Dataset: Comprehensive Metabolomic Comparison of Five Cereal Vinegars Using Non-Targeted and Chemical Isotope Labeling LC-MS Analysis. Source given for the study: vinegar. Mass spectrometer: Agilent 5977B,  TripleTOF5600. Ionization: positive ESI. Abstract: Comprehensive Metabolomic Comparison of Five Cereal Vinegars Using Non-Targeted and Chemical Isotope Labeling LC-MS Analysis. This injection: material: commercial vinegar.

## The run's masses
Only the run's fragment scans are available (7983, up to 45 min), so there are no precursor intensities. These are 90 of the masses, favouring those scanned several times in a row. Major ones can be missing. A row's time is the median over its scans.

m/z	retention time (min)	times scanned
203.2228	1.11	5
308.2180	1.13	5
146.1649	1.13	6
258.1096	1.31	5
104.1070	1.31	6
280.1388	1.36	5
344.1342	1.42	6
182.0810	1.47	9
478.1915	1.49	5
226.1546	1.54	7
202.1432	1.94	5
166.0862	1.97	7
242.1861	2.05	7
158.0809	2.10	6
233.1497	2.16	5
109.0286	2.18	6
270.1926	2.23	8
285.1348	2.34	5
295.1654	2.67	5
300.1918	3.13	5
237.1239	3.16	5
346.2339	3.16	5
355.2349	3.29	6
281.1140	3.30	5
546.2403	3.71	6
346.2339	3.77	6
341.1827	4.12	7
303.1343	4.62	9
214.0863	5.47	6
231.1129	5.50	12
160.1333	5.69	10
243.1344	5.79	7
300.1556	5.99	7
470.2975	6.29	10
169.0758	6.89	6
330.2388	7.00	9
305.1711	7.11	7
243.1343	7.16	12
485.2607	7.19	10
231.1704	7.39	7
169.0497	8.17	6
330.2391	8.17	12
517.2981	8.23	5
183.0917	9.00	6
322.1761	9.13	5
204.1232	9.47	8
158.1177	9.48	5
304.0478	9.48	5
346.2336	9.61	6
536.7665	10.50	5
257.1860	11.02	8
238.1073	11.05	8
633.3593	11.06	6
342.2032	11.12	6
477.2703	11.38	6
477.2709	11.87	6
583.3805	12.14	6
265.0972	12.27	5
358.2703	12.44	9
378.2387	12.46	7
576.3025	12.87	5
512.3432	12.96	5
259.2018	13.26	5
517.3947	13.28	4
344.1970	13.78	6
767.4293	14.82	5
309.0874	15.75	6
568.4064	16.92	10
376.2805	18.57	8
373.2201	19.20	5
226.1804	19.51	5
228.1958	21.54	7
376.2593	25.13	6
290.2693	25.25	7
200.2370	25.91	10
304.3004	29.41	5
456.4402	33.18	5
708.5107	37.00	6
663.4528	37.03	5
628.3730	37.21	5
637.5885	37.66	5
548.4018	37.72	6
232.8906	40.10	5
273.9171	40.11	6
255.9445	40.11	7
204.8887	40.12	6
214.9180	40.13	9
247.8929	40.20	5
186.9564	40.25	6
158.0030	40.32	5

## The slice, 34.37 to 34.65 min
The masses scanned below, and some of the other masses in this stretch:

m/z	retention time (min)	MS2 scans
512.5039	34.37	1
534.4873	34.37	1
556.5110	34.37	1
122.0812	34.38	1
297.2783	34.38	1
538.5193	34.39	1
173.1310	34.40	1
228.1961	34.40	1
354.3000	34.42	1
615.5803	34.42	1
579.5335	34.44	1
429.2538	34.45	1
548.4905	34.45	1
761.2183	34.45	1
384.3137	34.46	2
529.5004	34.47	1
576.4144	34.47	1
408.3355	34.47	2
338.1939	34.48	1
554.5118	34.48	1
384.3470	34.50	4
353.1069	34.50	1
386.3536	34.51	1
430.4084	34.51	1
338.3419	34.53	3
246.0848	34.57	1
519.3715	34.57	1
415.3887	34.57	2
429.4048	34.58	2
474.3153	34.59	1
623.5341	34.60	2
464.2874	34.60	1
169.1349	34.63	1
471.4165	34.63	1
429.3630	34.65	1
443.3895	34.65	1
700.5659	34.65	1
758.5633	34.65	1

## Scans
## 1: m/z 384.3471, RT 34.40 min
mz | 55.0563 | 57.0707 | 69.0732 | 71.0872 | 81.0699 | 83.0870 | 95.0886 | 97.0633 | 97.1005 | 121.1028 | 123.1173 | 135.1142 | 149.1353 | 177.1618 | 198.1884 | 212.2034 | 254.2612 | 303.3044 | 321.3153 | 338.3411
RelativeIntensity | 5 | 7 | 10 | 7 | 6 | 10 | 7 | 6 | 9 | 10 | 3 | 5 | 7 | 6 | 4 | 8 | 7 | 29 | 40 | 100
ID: C23H46NO3+; most likely C23H45NO3 as [M+H]+. No structure assigned.
Peak assignments: 57.0707: C4H9+; 81.0699: C6H9+; 97.1005: C7H13+; 303.3044: C22H39+; 321.3153: C22H41O+ loss of CH5NO2; 338.3411: C22H44NO+ loss of CH2O2

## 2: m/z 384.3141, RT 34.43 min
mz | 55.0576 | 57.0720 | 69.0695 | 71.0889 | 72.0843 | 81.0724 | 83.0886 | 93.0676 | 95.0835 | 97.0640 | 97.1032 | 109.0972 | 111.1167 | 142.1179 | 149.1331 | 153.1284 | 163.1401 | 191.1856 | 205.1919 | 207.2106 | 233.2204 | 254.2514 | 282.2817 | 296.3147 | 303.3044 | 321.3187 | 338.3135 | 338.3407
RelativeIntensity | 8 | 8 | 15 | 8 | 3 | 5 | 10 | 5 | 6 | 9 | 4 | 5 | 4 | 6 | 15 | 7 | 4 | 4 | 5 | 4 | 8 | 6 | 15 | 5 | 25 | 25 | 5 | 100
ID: Small ions: 153.1284 C10H17O+, 149.1331 C11H17+, 69.0695 C5H9+. No formula scored well. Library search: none.

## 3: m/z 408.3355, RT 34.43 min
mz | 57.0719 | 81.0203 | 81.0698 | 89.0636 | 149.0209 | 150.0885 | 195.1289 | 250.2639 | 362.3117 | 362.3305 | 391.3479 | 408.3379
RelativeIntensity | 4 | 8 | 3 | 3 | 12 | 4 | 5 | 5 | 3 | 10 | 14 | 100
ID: Neutral losses: CH2O2 to 362.3305. Small ions: 81.0698 C6H9+. No formula scored well. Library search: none.

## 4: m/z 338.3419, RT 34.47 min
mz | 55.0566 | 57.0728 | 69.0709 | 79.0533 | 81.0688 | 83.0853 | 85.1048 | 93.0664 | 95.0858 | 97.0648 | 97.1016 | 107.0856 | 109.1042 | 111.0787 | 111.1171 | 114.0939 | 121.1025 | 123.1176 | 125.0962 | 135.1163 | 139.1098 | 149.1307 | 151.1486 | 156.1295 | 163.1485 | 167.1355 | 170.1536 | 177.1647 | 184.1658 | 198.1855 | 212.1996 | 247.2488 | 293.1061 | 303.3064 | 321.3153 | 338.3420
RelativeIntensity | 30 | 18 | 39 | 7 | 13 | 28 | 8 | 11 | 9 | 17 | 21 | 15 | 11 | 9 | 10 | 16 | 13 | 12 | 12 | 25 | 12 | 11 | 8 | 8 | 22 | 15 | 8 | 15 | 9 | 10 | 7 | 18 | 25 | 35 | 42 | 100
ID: Ion formula C22H44NO+; adduct and structure open.
Peak assignments: 69.0709: C5H9+; 79.0533: C6H7+; 81.0688: C6H9+; 83.0853: C6H11+; 95.0858: C7H11+; 97.0648: C6H9O+; 97.1016: C7H13+; 107.0856: C8H11+; 111.1171: C8H15+; 121.1025: C9H13+; 123.1176: C9H15+; 125.0962: C8H13O+; 135.1163: C10H15+; 151.1486: C11H19+; 163.1485: C12H19+; 170.1536: C10H20NO+; 177.1647: C13H21+; 198.1855: C12H24NO+; 303.3064: C22H39+ loss of H2O + NH3; 321.3153: C22H41O+ loss of NH3; 338.3420: C22H44NO+ precursor

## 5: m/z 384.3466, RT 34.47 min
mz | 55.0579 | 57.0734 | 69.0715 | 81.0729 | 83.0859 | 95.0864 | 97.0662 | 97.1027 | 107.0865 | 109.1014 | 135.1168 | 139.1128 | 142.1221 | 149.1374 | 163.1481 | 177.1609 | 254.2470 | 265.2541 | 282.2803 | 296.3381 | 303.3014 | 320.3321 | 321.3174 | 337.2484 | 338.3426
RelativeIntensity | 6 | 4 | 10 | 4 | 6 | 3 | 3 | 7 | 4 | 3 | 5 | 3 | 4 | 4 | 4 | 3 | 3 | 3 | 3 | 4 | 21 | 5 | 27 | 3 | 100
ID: C23H46NO3+; most likely C23H45NO3 as [M+H]+. No structure assigned. Class: Fatty Acyls.
Peak assignments: 83.0859: C6H11+; 107.0865: C8H11+; 135.1168: C10H15+; 163.1481: C12H19+; 320.3321: C22H42N+ loss of CH2O2 + H2O; 321.3174: C22H41O+ loss of CH5NO2; 338.3426: C22H44NO+ loss of CH2O2

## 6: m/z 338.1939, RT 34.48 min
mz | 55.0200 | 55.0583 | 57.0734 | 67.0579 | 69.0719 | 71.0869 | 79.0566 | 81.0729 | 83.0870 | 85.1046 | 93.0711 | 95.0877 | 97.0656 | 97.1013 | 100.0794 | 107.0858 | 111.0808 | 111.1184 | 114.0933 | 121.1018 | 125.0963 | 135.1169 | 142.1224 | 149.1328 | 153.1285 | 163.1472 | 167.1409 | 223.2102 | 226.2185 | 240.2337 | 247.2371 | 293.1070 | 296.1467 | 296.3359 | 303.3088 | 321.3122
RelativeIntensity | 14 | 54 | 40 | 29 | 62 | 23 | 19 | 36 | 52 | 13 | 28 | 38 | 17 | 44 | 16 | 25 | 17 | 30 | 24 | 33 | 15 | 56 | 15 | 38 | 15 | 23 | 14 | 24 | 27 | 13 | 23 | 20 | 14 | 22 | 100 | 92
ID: Neutral losses: C3H6 to 296.1467. Small ions: 153.1285 C10H17O+, 149.1328 C11H17+, 135.1169 C10H15+, 121.1018 C9H13+, 107.0858 C8H11+, 97.1013 C7H13+, 97.0656 C6H9O+, 93.0711 C7H9+, 71.0869 C5H11+. No formula scored well. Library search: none.

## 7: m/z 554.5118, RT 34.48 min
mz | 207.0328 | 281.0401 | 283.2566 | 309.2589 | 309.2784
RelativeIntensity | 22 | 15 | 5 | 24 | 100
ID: Ion formula probably C34H68NO4+. A better scan would help confirm this.
Peak assignments: 309.2784: C20H37O2+

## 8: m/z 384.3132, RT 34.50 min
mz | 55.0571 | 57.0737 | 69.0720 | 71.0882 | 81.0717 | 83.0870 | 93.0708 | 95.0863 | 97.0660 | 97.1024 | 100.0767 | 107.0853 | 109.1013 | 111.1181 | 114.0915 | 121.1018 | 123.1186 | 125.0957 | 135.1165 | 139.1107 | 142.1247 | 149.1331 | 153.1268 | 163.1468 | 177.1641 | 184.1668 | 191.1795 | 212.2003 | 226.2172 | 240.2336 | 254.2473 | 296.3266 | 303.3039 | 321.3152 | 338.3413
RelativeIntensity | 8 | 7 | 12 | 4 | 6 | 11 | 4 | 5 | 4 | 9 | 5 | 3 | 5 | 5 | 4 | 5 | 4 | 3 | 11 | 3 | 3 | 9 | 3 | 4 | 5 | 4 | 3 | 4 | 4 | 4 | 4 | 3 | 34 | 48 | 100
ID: Small ions: 149.1331 C11H17+, 121.1018 C9H13+, 97.1024 C7H13+. No formula scored well. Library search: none.

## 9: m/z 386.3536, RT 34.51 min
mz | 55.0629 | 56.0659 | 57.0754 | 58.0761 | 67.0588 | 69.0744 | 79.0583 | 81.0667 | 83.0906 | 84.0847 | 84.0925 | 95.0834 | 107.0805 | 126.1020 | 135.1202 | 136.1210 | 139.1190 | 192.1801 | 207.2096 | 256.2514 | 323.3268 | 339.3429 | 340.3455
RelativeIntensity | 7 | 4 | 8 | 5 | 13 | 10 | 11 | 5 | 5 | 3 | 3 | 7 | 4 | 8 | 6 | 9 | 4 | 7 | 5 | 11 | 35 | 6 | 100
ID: Ion formula C23H46NO3+; adduct and structure open. The selected precursor is its M+2 isotope peak.

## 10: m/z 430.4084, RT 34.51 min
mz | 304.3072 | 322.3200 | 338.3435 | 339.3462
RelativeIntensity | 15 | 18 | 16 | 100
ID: Ion formula C25H53N2O3+; adduct and structure open. The selected precursor is its M+1 isotope peak.

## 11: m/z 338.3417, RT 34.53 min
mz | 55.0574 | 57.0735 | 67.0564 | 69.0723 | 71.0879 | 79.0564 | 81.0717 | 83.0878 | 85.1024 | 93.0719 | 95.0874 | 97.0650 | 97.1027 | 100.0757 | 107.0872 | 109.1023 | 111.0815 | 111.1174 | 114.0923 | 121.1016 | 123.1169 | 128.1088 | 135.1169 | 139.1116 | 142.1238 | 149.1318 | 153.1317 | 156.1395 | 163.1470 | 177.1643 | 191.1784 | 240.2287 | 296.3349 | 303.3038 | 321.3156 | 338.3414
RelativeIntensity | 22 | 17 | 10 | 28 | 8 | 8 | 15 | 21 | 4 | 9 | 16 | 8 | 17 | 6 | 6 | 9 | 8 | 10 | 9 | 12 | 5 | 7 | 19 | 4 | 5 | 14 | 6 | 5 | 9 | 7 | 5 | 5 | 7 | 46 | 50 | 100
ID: Ion formula C22H44NO+; adduct and structure open.
Peak assignments: 85.1024: C6H13+; 97.0650: C6H9O+; 100.0757: C5H10NO+; 109.1023: C8H13+; 111.0815: C7H11O+; 111.1174: C8H15+; 114.0923: C6H12NO+; 121.1016: C9H13+; 123.1169: C9H15+; 135.1169: C10H15+; 139.1116: C9H15O+; 142.1238: C8H16NO+; 149.1318: C11H17+; 156.1395: C9H18NO+; 177.1643: C13H21+; 303.3038: C22H39+ loss of H2O + NH3; 321.3156: C22H41O+ loss of NH3; 338.3414: C22H44NO+ precursor

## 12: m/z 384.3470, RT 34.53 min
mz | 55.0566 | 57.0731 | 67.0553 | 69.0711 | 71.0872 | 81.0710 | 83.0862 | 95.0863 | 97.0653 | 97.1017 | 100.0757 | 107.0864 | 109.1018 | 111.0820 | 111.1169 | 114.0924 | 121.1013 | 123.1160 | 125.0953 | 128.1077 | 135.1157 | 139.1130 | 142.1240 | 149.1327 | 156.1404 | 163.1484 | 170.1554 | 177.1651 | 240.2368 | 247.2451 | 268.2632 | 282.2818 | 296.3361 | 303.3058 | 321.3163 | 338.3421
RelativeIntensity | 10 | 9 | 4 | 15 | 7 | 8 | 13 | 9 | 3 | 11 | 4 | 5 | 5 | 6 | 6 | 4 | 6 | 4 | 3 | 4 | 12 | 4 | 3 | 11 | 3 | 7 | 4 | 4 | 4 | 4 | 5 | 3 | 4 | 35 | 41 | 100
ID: C23H46NO3+; most likely C23H45NO3 as [M+H]+. No structure assigned.
Peak assignments: 69.0711: C5H9+; 81.0710: C6H9+; 83.0862: C6H11+; 95.0863: C7H11+; 97.1017: C7H13+; 100.0757: C5H10NO+; 107.0864: C8H11+; 109.1018: C8H13+; 111.1169: C8H15+; 121.1013: C9H13+; 149.1327: C11H17+; 163.1484: C12H19+; 177.1651: C13H21+; 268.2632: C17H34NO+; 303.3058: C22H39+; 321.3163: C22H41O+ loss of CH5NO2; 338.3421: C22H44NO+ loss of CH2O2

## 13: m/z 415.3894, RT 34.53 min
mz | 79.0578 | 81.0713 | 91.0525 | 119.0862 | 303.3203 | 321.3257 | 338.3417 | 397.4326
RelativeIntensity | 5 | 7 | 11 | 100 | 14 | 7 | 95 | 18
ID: Ranked ion formulas (unconfirmed): C24H51N2O3+, score 0.52. If right, neutral C24H50N2O3, [M+H]+. If C24H51N2O3+: peaks explained: 338.3417 C22H44NO+, 321.3257 C21H41N2+, 119.0862 C9H11+. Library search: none.

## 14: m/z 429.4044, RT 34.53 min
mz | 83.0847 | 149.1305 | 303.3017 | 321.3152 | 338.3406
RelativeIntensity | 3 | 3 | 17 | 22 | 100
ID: Ion formula C25H53N2O3+; adduct and structure open.
Peak assignments: 303.3017: C17H39N2O2+; 321.3152: C22H41O+; 338.3406: C22H44NO+ loss of C3H9NO2

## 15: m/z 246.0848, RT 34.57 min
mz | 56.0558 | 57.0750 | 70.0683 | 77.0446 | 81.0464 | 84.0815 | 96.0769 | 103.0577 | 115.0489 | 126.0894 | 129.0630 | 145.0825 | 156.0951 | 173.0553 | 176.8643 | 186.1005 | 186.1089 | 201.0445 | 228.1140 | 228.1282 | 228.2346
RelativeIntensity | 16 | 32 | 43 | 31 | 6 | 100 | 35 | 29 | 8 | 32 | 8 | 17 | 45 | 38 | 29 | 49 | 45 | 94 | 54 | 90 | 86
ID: Small ions: 173.0553 C6H9N2O4+, 84.0815 C5H10N+. Commonly read as 84.0815 (lysine or pipecolate immonium), though other structures fit. No formula scored well. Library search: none.

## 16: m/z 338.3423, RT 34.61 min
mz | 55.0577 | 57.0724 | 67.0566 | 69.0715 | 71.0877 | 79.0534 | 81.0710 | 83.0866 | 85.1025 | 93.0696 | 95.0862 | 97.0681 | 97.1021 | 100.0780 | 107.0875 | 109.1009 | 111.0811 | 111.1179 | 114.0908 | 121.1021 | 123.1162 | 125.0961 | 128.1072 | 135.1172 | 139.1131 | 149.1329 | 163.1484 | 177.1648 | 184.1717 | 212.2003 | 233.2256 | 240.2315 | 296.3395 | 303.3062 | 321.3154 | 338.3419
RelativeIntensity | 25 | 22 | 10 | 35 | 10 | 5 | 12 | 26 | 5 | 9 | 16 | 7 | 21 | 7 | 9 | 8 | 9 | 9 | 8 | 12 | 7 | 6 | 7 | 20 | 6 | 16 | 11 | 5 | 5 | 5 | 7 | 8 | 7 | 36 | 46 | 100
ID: A weak lead: FA 22:1 amide, C22H43NO, [M+H]+.
Peak assignments: 79.0534: C6H7+; 81.0710: C6H9+; 83.0866: C6H11+; 85.1025: C6H13+; 93.0696: C7H9+; 95.0862: C7H11+; 97.1021: C7H13+; 109.1009: C8H13+; 111.0811: C7H11O+; 111.1179: C8H15+; 114.0908: C6H12NO+; 121.1021: C9H13+; 123.1162: C9H15+; 125.0961: C8H13O+; 128.1072: C7H14NO+; 135.1172: C10H15+; 139.1131: C9H15O+; 149.1329: C11H17+; 163.1484: C12H19+; 177.1648: C13H21+; 212.2003: C13H26NO+; 240.2315: C15H30NO+ loss of C7H14; 303.3062: C22H39+ loss of H2O + NH3; 321.3154: C22H41O+ loss of NH3; 338.3419: C22H44NO+ precursor

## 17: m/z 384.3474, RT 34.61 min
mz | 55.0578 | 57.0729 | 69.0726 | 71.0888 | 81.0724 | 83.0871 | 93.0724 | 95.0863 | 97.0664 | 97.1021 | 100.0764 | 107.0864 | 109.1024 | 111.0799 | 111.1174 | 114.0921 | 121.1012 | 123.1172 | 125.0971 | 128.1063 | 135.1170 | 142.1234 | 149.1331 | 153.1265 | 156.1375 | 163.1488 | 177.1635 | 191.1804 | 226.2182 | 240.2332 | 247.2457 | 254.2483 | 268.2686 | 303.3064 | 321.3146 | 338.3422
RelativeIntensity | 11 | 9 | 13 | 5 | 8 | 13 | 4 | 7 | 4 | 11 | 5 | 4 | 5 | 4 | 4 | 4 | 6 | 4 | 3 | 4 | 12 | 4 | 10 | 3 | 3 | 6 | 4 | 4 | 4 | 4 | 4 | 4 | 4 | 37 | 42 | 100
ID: C23H46NO3+; most likely C23H45NO3 as [M+H]+. No structure assigned.
Peak assignments: 95.0863: C7H11+; 97.1021: C7H13+; 100.0764: C5H10NO+; 107.0864: C8H11+; 109.1024: C8H13+; 111.0799: C7H11O+; 111.1174: C8H15+; 114.0921: C6H12NO+; 121.1012: C9H13+; 123.1172: C9H15+; 128.1063: C7H14NO+; 135.1170: C10H15+; 142.1234: C8H16NO+; 149.1331: C11H17+; 163.1488: C12H19+; 177.1635: C13H21+; 226.2182: C14H28NO+; 254.2483: C16H32NO+; 303.3064: C22H39+; 321.3146: C22H41O+ loss of CH5NO2; 338.3422: C22H44NO+ loss of CH2O2
Structure candidates for C23H45NO3 [M+H]+, most likely first: 23-amino-23-oxotricosanoic acid, NC(=O)CCCCCCCCCCCCCCCCCCCCCC(=O)O: 0.14; not listed: 0.86

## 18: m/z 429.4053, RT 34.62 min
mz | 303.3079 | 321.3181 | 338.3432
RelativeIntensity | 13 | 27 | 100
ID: Ion formula C25H53N2O3+; adduct and structure open.
Peak assignments: 321.3181: C22H41O+; 338.3432: C22H44NO+ loss of C3H9NO2

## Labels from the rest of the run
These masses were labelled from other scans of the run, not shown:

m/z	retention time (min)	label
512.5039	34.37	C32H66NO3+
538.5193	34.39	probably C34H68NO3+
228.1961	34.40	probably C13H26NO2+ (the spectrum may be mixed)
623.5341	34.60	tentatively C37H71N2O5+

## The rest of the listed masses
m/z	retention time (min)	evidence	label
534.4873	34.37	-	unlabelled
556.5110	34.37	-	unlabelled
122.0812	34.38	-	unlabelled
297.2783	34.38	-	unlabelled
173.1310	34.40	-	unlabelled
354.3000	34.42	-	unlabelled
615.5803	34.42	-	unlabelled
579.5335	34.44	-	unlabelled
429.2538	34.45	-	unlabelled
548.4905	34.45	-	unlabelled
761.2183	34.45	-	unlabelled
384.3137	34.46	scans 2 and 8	unlabelled
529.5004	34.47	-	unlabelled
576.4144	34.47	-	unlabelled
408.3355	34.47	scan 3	unlabelled
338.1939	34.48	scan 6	unlabelled
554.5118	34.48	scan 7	tentatively C34H68NO4+
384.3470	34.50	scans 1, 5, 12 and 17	probably C23H45NO3 [M+H]+
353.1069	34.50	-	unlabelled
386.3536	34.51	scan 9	perhaps an isotope peak of C23H46NO3+
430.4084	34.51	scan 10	perhaps an isotope peak of C25H53N2O3+
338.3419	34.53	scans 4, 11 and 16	tentatively FA 22:1 amide, C22H43NO [M+H]+, usually a lab contaminant
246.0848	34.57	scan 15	unlabelled
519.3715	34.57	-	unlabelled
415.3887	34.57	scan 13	unlabelled
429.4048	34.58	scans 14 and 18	C25H53N2O3+
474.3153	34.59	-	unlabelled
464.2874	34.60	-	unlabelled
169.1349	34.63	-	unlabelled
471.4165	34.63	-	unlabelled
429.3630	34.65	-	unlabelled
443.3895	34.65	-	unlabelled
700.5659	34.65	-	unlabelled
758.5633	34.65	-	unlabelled